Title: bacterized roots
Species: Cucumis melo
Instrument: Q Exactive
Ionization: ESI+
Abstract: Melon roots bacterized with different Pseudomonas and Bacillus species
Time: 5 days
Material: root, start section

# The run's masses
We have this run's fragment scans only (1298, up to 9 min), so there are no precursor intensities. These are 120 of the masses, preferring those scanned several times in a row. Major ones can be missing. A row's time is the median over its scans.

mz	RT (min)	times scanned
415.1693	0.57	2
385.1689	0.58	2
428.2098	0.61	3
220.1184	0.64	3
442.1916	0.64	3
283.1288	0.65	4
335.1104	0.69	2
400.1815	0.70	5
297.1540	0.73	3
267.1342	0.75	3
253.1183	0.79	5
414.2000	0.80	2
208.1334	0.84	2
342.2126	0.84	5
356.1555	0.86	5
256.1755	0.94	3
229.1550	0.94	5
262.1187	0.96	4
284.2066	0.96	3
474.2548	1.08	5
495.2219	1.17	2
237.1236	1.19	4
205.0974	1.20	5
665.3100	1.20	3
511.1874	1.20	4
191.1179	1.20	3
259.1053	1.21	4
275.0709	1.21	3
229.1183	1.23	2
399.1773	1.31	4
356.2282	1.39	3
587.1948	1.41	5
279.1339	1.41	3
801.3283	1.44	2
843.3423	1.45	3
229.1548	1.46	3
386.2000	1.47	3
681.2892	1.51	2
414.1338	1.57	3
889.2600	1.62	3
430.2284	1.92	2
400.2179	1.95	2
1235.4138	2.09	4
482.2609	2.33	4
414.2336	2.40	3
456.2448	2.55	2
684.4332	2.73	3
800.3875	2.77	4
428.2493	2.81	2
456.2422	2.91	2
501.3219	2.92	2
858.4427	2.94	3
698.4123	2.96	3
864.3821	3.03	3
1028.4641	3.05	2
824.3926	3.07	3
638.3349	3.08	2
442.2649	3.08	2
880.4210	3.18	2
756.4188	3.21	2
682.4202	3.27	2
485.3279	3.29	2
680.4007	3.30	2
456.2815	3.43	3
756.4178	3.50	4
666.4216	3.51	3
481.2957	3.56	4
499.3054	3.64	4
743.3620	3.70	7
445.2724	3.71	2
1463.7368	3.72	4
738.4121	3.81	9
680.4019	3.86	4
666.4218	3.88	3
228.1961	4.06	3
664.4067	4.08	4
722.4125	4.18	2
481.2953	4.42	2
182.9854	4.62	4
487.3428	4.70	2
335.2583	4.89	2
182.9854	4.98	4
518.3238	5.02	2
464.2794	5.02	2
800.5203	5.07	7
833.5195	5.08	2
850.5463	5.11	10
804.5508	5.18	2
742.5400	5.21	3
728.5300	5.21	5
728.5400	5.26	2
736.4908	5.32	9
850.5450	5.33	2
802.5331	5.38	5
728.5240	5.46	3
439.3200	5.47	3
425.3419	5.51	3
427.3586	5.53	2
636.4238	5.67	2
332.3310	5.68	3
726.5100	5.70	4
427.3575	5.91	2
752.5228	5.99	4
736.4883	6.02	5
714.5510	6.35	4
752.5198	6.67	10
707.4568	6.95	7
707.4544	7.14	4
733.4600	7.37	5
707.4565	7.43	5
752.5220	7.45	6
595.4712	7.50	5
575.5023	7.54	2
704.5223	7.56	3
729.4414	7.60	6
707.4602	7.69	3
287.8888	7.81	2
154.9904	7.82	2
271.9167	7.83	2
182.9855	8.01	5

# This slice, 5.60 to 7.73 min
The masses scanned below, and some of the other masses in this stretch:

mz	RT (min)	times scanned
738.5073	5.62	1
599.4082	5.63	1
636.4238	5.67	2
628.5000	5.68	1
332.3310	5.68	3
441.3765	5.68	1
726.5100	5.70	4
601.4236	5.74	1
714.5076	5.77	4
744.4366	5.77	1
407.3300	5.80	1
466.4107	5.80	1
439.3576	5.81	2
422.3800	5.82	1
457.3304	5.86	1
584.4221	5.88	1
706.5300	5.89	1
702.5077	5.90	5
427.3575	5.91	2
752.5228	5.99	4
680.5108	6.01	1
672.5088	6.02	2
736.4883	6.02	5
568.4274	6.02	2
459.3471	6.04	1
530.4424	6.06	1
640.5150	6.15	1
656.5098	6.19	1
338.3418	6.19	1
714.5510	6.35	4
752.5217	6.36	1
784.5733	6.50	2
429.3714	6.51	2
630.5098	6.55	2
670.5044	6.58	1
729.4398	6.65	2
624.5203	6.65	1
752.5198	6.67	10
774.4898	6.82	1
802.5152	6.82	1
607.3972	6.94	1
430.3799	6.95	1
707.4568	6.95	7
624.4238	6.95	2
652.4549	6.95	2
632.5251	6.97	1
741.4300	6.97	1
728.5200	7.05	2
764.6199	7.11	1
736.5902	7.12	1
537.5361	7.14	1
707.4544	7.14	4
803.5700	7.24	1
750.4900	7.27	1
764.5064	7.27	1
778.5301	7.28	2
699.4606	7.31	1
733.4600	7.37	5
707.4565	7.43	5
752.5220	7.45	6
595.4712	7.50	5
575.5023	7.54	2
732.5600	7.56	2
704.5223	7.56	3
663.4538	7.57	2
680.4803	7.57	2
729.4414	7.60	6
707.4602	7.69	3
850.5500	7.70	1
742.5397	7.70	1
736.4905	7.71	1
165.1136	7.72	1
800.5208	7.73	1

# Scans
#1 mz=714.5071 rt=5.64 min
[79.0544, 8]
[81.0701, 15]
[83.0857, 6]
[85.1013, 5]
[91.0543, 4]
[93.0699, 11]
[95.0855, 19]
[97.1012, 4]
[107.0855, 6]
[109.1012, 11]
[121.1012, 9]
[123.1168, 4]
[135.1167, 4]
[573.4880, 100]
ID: phosphatidylethanolamine; PE 34:3; C39H72NO8P; [M+H]+.
Peak formulas, by exact mass:
  79.0544 = C6H7+
  81.0701 = C6H9+
  83.0857 = C6H11+
  85.1013 = C6H13+
  91.0543 = C7H7+
  93.0699 = C7H9+
  95.0855 = C7H11+
  97.1012 = C7H13+
  107.0855 = C8H11+
  109.1012 = C8H13+
  121.1012 = C9H13+
  123.1168 = C9H15+
  135.1167 = C10H15+
  573.4880 = C37H65O4+

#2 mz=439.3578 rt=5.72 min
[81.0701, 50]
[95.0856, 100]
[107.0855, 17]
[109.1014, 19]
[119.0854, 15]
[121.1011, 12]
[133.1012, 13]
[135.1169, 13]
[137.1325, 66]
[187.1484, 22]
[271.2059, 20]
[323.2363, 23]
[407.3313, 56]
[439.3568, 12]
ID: Ion formula C30H47O2+; adduct and structure open.
Peak formulas, by exact mass:
  81.0701 = C6H9+
  95.0856 = C7H11+
  107.0855 = C8H11+
  109.1014 = C8H13+
  119.0854 = C9H11+
  121.1011 = C9H13+
  133.1012 = C10H13+
  135.1169 = C10H15+
  137.1325 = C10H17+
  187.1484 = C14H19+
  271.2059 = C19H27O+
  323.2363 = C23H31O+
  407.3313 = C29H43O+ (loss of CH4O)
  439.3568 = precursor

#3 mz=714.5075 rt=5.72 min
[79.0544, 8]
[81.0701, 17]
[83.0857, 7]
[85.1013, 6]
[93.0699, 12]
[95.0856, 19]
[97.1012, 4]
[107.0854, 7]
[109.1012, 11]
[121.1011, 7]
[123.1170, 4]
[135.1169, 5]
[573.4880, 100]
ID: Lipid: PE 34:3 (C39H72NO8P, [M+H]+). Sum composition; the individual chains are not resolved.
Peak formulas, by exact mass:
  79.0544 = C6H7+
  81.0701 = C6H9+
  83.0857 = C6H11+
  85.1013 = C6H13+
  93.0699 = C7H9+
  95.0856 = C7H11+
  97.1012 = C7H13+
  107.0854 = C8H11+
  109.1012 = C8H13+
  121.1011 = C9H13+
  123.1170 = C9H15+
  135.1169 = C10H15+
  573.4880 = C37H65O4+

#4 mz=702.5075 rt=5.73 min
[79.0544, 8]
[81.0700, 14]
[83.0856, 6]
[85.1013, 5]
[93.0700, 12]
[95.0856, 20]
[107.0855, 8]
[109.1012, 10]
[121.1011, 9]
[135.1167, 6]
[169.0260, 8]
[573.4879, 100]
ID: Ion formula C38H73NO8P+; adduct and structure open. Likely class: Glycerophospholipids.
Peak formulas, by exact mass:
  79.0544 = C6H7+
  81.0700 = C6H9+
  83.0856 = C6H11+
  85.1013 = C6H13+
  93.0700 = C7H9+
  95.0856 = C7H11+
  107.0855 = C8H11+
  109.1012 = C8H13+
  121.1011 = C9H13+
  135.1167 = C10H15+
  169.0260 = C4H10O5P+
  573.4879 = C37H65O4+

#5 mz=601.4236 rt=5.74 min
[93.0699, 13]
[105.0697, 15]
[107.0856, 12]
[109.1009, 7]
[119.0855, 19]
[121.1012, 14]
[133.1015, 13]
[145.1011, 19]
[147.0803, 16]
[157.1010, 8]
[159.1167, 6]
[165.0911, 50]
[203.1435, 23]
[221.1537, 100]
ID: Ion formula C40H57O4+; adduct and structure open. Likely class: Prenol lipids.
Peak formulas, by exact mass:
  93.0699 = C7H9+
  105.0697 = C8H9+
  107.0856 = C8H11+
  109.1009 = C8H13+
  119.0855 = C9H11+
  121.1012 = C9H13+
  133.1015 = C10H13+
  145.1011 = C11H13+
  147.0803 = C10H11O+
  157.1010 = C12H13+
  159.1167 = C12H15+
  165.0911 = C10H13O2+
  203.1435 = C14H19O+
  221.1537 = C14H21O2+

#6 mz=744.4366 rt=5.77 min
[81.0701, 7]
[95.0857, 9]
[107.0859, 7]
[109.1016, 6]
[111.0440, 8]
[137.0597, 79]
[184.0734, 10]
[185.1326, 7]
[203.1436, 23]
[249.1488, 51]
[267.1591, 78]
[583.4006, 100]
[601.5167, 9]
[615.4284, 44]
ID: By mass alone: 111.0440 C6H7O2+, 109.1016 C8H13+, 107.0859 C8H11+, 95.0857 C7H11+, 81.0701 C6H9+.

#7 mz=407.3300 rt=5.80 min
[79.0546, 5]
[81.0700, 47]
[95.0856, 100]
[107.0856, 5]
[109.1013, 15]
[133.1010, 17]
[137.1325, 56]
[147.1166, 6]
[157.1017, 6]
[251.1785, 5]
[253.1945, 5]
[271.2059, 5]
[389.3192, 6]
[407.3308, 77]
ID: Best ion formula, uncertain: C29H43O+. Another ion of the same compound would help confirm this.
Peak formulas, by exact mass:
  79.0546 = C6H7+
  81.0700 = C6H9+
  95.0856 = C7H11+
  107.0856 = C8H11+
  109.1013 = C8H13+
  133.1010 = C10H13+
  137.1325 = C10H17+
  147.1166 = C11H15+
  157.1017 = C12H13+
  251.1785 = C19H23+
  253.1945 = C19H25+
  271.2059 = C19H27O+
  389.3192 = C29H41+ (loss of H2O)
  407.3308 = precursor

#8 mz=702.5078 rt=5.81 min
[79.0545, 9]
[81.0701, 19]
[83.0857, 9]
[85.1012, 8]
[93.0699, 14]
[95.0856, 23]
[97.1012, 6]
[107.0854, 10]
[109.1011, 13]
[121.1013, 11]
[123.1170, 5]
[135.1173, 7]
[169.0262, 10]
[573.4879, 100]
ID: Ion formula C38H73NO8P+; adduct and structure open. Likely class: Glycerophospholipids.
Peak formulas, by exact mass:
  79.0545 = C6H7+
  81.0701 = C6H9+
  83.0857 = C6H11+
  85.1012 = C6H13+
  93.0699 = C7H9+
  95.0856 = C7H11+
  97.1012 = C7H13+
  107.0854 = C8H11+
  109.1011 = C8H13+
  121.1013 = C9H13+
  123.1170 = C9H15+
  135.1173 = C10H15+
  169.0262 = C4H10O5P+
  573.4879 = C37H65O4+

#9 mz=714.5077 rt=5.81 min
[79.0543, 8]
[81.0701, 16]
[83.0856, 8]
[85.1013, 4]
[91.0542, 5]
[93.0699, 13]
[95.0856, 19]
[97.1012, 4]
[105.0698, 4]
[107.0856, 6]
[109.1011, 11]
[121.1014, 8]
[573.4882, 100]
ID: Fragments are those of a phosphatidylethanolamine. Mass fits PE 34:3, C39H72NO8P, as [M+H]+. Sum composition; the individual chains are not resolved.
Peak formulas, by exact mass:
  79.0543 = C6H7+
  81.0701 = C6H9+
  83.0856 = C6H11+
  85.1013 = C6H13+
  91.0542 = C7H7+
  93.0699 = C7H9+
  95.0856 = C7H11+
  97.1012 = C7H13+
  105.0698 = C8H9+
  107.0856 = C8H11+
  109.1011 = C8H13+
  121.1014 = C9H13+
  573.4882 = C37H65O4+

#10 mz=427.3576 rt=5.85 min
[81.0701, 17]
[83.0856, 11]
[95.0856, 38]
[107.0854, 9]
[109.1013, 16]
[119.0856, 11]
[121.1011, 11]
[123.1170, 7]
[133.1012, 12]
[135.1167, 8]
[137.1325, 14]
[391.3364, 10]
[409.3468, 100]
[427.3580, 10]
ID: Ion formula C29H47O2+; adduct and structure open. Likely class: Steroids and steroid derivatives.
Peak formulas, by exact mass:
  81.0701 = C6H9+
  83.0856 = C6H11+
  95.0856 = C7H11+
  107.0854 = C8H11+
  109.1013 = C8H13+
  119.0856 = C9H11+
  121.1011 = C9H13+
  123.1170 = C9H15+
  133.1012 = C10H13+
  135.1167 = C10H15+
  137.1325 = C10H17+
  391.3364 = C29H43+ (loss of 2 H2O)
  409.3468 = C29H45O+ (loss of H2O)
  427.3580 = precursor

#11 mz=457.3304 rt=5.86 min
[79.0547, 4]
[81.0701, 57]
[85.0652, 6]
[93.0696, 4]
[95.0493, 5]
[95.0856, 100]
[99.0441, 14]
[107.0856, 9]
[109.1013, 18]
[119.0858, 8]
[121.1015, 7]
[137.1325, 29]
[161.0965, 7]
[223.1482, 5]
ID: Ion formula C29H45O4+; adduct and structure open.
Peak formulas, by exact mass:
  79.0547 = C6H7+
  81.0701 = C6H9+
  85.0652 = C5H9O+
  93.0696 = C7H9+
  95.0493 = C6H7O+
  95.0856 = C7H11+
  99.0441 = C5H7O2+
  107.0856 = C8H11+
  109.1013 = C8H13+
  119.0858 = C9H11+
  121.1015 = C9H13+
  137.1325 = C10H17+
  161.0965 = C11H13O+
  223.1482 = C17H19+

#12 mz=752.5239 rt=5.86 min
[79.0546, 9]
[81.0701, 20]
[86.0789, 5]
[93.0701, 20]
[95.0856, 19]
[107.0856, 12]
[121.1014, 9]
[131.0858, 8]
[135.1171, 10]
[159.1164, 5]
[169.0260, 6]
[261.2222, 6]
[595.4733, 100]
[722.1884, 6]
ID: Ion formula C42H75NO8P+; adduct and structure open.
Peak formulas, by exact mass:
  79.0546 = C6H7+
  81.0701 = C6H9+
  93.0701 = C7H9+
  95.0856 = C7H11+
  107.0856 = C8H11+
  121.1014 = C9H13+
  131.0858 = C10H11+
  135.1171 = C10H15+
  159.1164 = C12H15+
  169.0260 = C4H10O5P+
  261.2222 = C18H29O+
  595.4733 = C39H63O4+

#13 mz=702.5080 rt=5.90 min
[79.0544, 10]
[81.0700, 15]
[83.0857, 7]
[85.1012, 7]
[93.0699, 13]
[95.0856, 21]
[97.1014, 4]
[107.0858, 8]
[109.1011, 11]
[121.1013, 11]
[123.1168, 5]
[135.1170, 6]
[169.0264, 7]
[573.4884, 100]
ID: Ion formula C38H73NO8P+; adduct and structure open. Likely class: Glycerophospholipids.
Peak formulas, by exact mass:
  79.0544 = C6H7+
  81.0700 = C6H9+
  83.0857 = C6H11+
  85.1012 = C6H13+
  93.0699 = C7H9+
  95.0856 = C7H11+
  97.1014 = C7H13+
  107.0858 = C8H11+
  109.1011 = C8H13+
  121.1013 = C9H13+
  123.1168 = C9H15+
  135.1170 = C10H15+
  169.0264 = C4H10O5P+
  573.4884 = C37H65O4+

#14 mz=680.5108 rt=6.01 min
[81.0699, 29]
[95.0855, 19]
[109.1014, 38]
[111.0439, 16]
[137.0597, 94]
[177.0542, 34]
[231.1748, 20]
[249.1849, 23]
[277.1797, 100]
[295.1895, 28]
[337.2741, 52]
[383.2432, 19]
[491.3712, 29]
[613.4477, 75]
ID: C39H70NO8+; most likely C39H66O8 as [M+NH4]+. No structure assigned.
Peak formulas, by exact mass:
  81.0699 = C6H9+
  95.0855 = C7H11+
  109.1014 = C8H13+
  111.0439 = C6H7O2+
  137.0597 = C8H9O2+
  177.0542 = C10H9O3+
  231.1748 = C16H23O+
  249.1849 = C16H25O2+
  277.1797 = C17H25O3+
  295.1895 = C17H27O4+
  337.2741 = C21H37O3+
  383.2432 = C21H35O6+
  491.3712 = C30H51O5+
  613.4477 = C38H61O6+

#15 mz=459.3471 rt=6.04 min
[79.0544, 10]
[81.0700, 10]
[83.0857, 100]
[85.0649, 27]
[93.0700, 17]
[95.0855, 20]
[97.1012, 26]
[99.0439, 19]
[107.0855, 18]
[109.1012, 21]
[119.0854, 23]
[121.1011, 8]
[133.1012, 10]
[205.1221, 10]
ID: Ion formula C29H47O4+; adduct and structure open.
Peak formulas, by exact mass:
  79.0544 = C6H7+
  81.0700 = C6H9+
  83.0857 = C6H11+
  85.0649 = C5H9O+
  93.0700 = C7H9+
  95.0855 = C7H11+
  97.1012 = C7H13+
  99.0439 = C5H7O2+
  107.0855 = C8H11+
  109.1012 = C8H13+
  119.0854 = C9H11+
  121.1011 = C9H13+
  133.1012 = C10H13+
  205.1221 = C13H17O2+

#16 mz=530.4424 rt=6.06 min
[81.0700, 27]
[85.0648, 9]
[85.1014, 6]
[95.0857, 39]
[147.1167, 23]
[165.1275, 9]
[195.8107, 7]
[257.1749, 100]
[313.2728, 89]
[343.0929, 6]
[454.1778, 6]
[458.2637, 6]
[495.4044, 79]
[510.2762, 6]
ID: Ion formula C30H60NO6+; adduct and structure open. Likely class: Glycerolipids.
Peak formulas, by exact mass:
  81.0700 = C6H9+
  85.0648 = C5H9O+
  85.1014 = C6H13+
  95.0857 = C7H11+
  147.1167 = C11H15+
  165.1275 = C11H17O+
  257.1749 = C14H25O4+
  313.2728 = C19H37O3+
  495.4044 = C30H55O5+ (loss of H2O + NH3)

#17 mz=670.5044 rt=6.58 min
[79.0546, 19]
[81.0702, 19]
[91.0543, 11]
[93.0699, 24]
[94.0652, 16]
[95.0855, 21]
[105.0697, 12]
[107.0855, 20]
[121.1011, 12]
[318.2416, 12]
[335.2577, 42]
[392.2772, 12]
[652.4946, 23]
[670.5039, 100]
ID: Formula only (level 4): ion C41H68NO6+; adduct uncertain.
Peak formulas, by exact mass:
  79.0546 = C6H7+
  81.0702 = C6H9+
  91.0543 = C7H7+
  93.0699 = C7H9+
  94.0652 = C6H8N+
  95.0855 = C7H11+
  105.0697 = C8H9+
  107.0855 = C8H11+
  121.1011 = C9H13+
  318.2416 = C20H32NO2+
  335.2577 = C21H35O3+
  652.4946 = C41H66NO5+ (loss of H2O)
  670.5039 = precursor

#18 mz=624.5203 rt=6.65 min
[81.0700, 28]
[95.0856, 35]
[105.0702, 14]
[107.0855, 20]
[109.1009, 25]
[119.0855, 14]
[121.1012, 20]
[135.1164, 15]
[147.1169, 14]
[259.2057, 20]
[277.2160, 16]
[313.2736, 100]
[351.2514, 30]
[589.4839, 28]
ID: C37H70NO6+; most likely C37H66O6 as [M+NH4]+. No structure assigned. Likely class: Glycerolipids.
Peak formulas, by exact mass:
  81.0700 = C6H9+
  95.0856 = C7H11+
  105.0702 = C8H9+
  107.0855 = C8H11+
  109.1009 = C8H13+
  119.0855 = C9H11+
  121.1012 = C9H13+
  135.1164 = C10H15+
  147.1169 = C11H15+
  259.2057 = C18H27O+
  277.2160 = C18H29O2+
  313.2736 = C19H37O3+
  589.4839 = C37H65O5+ (loss of H2O + NH3)

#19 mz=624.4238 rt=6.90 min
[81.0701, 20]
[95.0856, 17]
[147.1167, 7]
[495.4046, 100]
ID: Best ion formula, uncertain: C31H63NO9P+.
Peak formulas, by exact mass:
  81.0701 = C6H9+
  95.0856 = C7H11+
  147.1167 = C11H15+
  495.4046 = C30H55O5+

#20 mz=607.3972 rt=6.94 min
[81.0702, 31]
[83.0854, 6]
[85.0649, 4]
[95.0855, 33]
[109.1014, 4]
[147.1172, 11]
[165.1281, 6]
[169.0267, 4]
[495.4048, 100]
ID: By mass alone: 165.1281 C11H17O+, 147.1172 C11H15+, 95.0855 C7H11+, 83.0854 C6H11+, 81.0702 C6H9+. Tentative formulas, best first: C36H56NaO6+, score 0.10; C33H55N2O8+, score 0.10.

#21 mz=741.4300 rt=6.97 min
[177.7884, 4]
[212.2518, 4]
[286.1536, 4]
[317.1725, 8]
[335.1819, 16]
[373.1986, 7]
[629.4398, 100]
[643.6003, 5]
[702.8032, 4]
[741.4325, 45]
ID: Tentative formulas, best first: C39H62N2NaO10+, score 0.28.

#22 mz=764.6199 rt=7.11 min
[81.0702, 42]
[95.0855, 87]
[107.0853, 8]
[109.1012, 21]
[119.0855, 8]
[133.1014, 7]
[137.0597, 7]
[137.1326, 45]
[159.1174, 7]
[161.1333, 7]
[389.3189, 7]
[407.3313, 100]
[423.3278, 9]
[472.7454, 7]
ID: By mass alone: 159.1174 C12H15+, 137.1326 C10H17+, 133.1014 C10H13+, 119.0855 C9H11+, 109.1012 C8H13+, 107.0853 C8H11+, 95.0855 C7H11+, 81.0702 C6H9+.

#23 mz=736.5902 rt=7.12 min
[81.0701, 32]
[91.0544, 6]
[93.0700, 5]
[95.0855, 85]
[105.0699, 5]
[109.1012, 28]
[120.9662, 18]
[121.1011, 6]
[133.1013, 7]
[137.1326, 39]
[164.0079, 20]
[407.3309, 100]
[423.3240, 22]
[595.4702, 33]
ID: By mass alone: 137.1326 C10H17+, 133.1013 C10H13+, 121.1011 C9H13+, 109.1012 C8H13+, 105.0699 C8H9+, 95.0855 C7H11+, 93.0700 C7H9+, 91.0544 C7H7+, 81.0701 C6H9+. Tentative formulas, best first: C47H78NO5+, score 0.18.

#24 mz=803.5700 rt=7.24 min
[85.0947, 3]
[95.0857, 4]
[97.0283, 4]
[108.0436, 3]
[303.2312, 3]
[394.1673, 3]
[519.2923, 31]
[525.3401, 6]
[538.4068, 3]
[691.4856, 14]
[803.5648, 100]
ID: By mass alone: 97.0283 C5H5O2+, 95.0857 C7H11+.

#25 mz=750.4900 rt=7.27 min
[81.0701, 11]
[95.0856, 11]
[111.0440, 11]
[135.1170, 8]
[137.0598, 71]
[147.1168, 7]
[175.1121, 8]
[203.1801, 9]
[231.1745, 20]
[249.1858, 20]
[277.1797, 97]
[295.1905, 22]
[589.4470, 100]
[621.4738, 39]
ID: By mass alone: 147.1168 C11H15+, 135.1170 C10H15+, 111.0440 C6H7O2+, 95.0856 C7H11+, 81.0701 C6H9+. Tentative formulas, best first: C38H73NO11P+, score 0.12.

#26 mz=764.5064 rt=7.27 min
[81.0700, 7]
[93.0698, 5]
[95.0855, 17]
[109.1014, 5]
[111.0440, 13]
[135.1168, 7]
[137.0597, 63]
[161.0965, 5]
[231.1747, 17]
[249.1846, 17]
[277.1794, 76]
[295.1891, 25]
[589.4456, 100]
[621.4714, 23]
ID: By mass alone: 135.1168 C10H15+, 111.0440 C6H7O2+, 95.0855 C7H11+, 93.0698 C7H9+, 81.0700 C6H9+.

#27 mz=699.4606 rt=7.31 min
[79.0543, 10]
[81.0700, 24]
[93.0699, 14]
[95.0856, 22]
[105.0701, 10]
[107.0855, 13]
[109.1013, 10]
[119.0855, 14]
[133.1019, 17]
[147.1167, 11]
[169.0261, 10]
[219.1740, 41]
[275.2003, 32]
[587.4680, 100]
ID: Tentative formulas, best first: C38H68O9P+, score 0.52. If right, neutral C38H67O9P, [M+H]+. Assuming C38H68O9P+: fragments: 587.4680 C37H63O5+, 275.2003 C18H27O2+, 219.1740 C15H23O+, 169.0261 C4H10O5P+, 147.1167 C11H15+, 133.1019 C10H13+, 119.0855 C9H11+, 109.1013 C8H13+, 107.0855 C8H11+, 105.0701 C8H9+, 95.0856 C7H11+, 93.0699 C7H9+, 81.0700 C6H9+, 79.0543 C6H7+.

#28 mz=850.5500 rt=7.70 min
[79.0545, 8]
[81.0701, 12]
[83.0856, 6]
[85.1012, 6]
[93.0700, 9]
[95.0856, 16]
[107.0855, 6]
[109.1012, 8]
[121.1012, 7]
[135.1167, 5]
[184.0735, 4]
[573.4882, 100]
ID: C43H81NO13P+; most likely C43H77O13P as [M+NH4]+. No structure assigned. Likely class: Glycerophospholipids.
Peak formulas, by exact mass:
  79.0545 = C6H7+
  81.0701 = C6H9+
  83.0856 = C6H11+
  85.1012 = C6H13+
  93.0700 = C7H9+
  95.0856 = C7H11+
  107.0855 = C8H11+
  109.1012 = C8H13+
  121.1012 = C9H13+
  135.1167 = C10H15+
  184.0735 = C5H15NO4P+
  573.4882 = C37H65O4+

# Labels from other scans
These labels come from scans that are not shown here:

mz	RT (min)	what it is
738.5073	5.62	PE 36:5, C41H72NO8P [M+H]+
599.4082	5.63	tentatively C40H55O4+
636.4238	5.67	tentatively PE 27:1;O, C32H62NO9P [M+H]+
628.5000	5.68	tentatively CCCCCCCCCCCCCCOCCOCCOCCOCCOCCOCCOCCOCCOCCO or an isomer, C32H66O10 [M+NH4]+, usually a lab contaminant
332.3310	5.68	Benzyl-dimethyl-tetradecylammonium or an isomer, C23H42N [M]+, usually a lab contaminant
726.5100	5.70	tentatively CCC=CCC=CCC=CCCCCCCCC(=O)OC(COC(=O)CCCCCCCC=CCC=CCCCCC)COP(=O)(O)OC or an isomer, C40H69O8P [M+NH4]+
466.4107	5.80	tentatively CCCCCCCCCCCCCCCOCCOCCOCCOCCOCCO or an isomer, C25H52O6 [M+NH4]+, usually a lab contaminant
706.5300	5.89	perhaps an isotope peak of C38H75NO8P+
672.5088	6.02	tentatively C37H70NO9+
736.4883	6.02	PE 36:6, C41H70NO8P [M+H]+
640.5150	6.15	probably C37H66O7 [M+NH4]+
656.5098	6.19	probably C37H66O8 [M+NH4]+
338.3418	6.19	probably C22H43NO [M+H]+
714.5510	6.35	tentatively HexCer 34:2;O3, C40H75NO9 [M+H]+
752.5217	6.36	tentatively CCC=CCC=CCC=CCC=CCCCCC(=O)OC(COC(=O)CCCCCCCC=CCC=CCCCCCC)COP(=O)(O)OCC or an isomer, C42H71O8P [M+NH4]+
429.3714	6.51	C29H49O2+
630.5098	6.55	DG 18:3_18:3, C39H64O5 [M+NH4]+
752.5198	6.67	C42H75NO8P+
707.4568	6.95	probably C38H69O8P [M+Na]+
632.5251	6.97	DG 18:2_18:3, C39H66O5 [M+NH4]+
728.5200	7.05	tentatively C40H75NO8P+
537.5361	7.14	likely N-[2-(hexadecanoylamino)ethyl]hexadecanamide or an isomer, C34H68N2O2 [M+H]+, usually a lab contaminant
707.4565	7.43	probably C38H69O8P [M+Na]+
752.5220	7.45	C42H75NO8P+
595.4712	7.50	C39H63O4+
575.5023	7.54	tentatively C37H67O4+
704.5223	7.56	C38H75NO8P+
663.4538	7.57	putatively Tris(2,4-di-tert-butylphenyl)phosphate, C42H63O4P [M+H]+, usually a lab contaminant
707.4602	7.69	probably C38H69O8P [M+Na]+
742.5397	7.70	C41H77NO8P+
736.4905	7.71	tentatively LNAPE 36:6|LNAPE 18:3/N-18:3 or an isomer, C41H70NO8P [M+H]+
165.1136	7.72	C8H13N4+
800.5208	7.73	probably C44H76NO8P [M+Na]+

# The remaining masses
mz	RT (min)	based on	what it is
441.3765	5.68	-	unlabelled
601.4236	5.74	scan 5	C40H57O4+
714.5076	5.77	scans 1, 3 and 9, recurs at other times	PE 34:3, C39H72NO8P [M+H]+ (perhaps background, or a peak's tail)
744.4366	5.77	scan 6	unlabelled
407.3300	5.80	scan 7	tentatively C29H43O+
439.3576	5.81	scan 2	C30H47O2+
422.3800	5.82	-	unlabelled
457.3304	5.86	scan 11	C29H45O4+
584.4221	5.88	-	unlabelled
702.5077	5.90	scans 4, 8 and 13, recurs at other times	C38H73NO8P+ (perhaps background, or a peak's tail)
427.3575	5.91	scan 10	C29H47O2+
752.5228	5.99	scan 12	C42H75NO8P+
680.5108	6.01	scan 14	probably C39H66O8 [M+NH4]+
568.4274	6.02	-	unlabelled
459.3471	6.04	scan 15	C29H47O4+
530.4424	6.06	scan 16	C30H60NO6+
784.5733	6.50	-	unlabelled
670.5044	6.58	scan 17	C41H68NO6+
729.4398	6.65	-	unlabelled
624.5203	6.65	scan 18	probably C37H66O6 [M+NH4]+
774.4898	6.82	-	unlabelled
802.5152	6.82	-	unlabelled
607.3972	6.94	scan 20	unlabelled
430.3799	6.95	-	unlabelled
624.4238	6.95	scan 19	tentatively C31H63NO9P+
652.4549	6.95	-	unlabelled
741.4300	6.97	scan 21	unlabelled
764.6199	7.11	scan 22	unlabelled
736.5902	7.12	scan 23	unlabelled
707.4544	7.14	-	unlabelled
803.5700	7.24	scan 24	unlabelled
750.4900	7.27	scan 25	unlabelled
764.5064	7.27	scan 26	unlabelled
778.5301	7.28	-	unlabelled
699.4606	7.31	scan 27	unlabelled
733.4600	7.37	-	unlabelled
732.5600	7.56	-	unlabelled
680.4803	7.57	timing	probably [M+NH4]+ of the molecule that gives 663.4538 (putatively Tris(2,4-di-tert-butylphenyl)phosphate), usually a lab contaminant
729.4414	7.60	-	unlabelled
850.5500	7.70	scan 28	probably C43H77O13P [M+NH4]+

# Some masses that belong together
- At 7.57 min, 2 masses probably come from one molecule, putatively Tris(2,4-di-tert-butylphenyl)phosphate (C42H63O4P), usually a lab contaminant: 663.4538 [M+H]+ and 680.4803 [M+NH4]+.